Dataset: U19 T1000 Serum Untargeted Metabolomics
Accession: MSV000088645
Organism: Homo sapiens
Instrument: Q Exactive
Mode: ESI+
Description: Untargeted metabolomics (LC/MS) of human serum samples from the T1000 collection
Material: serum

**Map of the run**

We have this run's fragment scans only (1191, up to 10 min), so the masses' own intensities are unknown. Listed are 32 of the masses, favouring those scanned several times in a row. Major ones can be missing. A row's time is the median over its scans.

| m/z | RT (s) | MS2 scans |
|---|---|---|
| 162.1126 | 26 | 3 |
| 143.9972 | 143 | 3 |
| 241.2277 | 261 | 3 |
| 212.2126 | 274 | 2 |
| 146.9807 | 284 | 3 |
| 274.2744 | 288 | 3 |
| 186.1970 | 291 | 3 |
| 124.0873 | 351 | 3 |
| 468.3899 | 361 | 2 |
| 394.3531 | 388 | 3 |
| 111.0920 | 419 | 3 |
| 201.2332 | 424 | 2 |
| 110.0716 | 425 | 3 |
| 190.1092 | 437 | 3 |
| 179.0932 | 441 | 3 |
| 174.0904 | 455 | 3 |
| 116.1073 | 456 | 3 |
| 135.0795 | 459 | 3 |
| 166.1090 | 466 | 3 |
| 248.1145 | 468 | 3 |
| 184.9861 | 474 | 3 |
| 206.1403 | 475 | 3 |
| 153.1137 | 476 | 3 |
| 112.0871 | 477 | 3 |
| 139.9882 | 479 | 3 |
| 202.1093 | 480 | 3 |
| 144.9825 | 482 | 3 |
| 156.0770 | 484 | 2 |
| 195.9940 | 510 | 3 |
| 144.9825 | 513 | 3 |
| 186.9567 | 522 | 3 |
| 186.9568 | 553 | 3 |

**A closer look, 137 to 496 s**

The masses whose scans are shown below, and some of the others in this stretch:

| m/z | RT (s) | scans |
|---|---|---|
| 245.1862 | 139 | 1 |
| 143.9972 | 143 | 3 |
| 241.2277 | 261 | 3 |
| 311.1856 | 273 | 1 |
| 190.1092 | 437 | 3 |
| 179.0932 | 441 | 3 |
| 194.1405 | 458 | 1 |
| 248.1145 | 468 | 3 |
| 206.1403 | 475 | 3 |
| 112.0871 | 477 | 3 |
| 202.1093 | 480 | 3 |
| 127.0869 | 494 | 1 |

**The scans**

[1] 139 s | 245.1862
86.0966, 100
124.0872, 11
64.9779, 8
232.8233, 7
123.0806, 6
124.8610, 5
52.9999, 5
Likely formula C12H24N2O3 ([M+H]+, ion C12H25N2O3+). Confidence 0.97. Class: Carboxylic acids and derivatives.
Peak assignments:
  m/z 123.0806 C8H11O+
  m/z 86.0966 C5H12N+
Candidates for C12H24N2O3 [M+H]+, with the chance of each:
  Leucylleucine, CC(C)CC(N)C(=O)NC(CC(C)C)C(=O)O 0.35
  none of these 0.65

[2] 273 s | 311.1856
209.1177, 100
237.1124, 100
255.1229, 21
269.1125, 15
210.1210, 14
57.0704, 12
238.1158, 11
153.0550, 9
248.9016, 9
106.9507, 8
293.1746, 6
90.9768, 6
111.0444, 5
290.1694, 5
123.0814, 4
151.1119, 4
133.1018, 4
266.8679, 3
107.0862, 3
Likely formula C17H26O5 ([M+H]+, ion C17H27O5+). Confidence 0.80.
Peak assignments:
  m/z 293.1746 C17H25O4+
  m/z 255.1229 C13H19O5+
  m/z 237.1124 C13H17O4+
  m/z 209.1177 C12H17O3+
  m/z 153.0550 C8H9O3+
  m/z 123.0814 C8H11O+
  m/z 111.0444 C6H7O2+
  m/z 57.0704 C4H9+

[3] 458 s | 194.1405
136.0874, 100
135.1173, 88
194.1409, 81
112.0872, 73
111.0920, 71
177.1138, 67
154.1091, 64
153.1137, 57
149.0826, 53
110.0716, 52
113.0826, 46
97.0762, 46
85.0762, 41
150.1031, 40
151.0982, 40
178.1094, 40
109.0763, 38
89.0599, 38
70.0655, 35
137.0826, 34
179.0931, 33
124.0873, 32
The ion is C9H16N5+. This ion alone may not settle the call. Confidence 0.92.
Peak assignments:
  m/z 194.1409 C9H16N5+ (precursor)
  m/z 178.1094 C8H12N5+
  m/z 154.1091 C6H12N5+
  m/z 153.1137 C7H13N4+
  m/z 151.0982 C7H11N4+
  m/z 150.1031 C8H12N3+
  m/z 149.0826 C7H9N4+
  m/z 137.0826 C6H9N4+
  m/z 136.0874 C7H10N3+
  m/z 124.0873 C6H10N3+
  m/z 113.0826 C4H9N4+
  m/z 112.0872 C5H10N3+
  m/z 111.0920 C6H11N2+
  m/z 110.0716 C5H8N3+
  m/z 109.0763 C6H9N2+
  m/z 97.0762 C5H9N2+
  m/z 85.0762 C4H9N2+
  m/z 70.0655 C4H8N+

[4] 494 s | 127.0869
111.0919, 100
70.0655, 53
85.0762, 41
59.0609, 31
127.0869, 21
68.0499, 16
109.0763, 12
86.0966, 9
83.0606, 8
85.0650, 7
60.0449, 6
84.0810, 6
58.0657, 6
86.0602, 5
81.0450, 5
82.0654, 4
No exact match. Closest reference: 4-Homoectoine, CC1=NC(C(=O)O)CCCN1 ([M+H]+ 157.0972), shifted by -30.0106 (-CH2O). Likely C6H10N2O, observed as [M+H]+. The scaffold is a hypothesis.
Peak assignments:
  m/z 127.0869 C6H11N2O+ (precursor)
  m/z 109.0763 C6H9N2+
  m/z 85.0762 C4H9N2+
  m/z 70.0655 C4H8N+
  m/z 68.0499 C4H6N+

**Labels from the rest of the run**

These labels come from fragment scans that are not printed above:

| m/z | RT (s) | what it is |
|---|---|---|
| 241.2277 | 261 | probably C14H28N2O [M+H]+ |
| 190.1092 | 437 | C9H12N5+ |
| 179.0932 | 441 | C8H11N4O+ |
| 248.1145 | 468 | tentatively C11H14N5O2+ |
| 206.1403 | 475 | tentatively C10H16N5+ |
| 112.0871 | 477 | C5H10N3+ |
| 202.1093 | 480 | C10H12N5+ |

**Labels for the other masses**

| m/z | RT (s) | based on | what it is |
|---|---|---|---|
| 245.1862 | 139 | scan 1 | probably C12H24N2O3 [M+H]+ |
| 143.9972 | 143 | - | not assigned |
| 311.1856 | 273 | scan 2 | probably C17H26O5 [M+H]+ |
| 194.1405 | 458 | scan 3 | probably C9H16N5+ |
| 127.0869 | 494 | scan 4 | probably C6H10N2O [M+H]+ |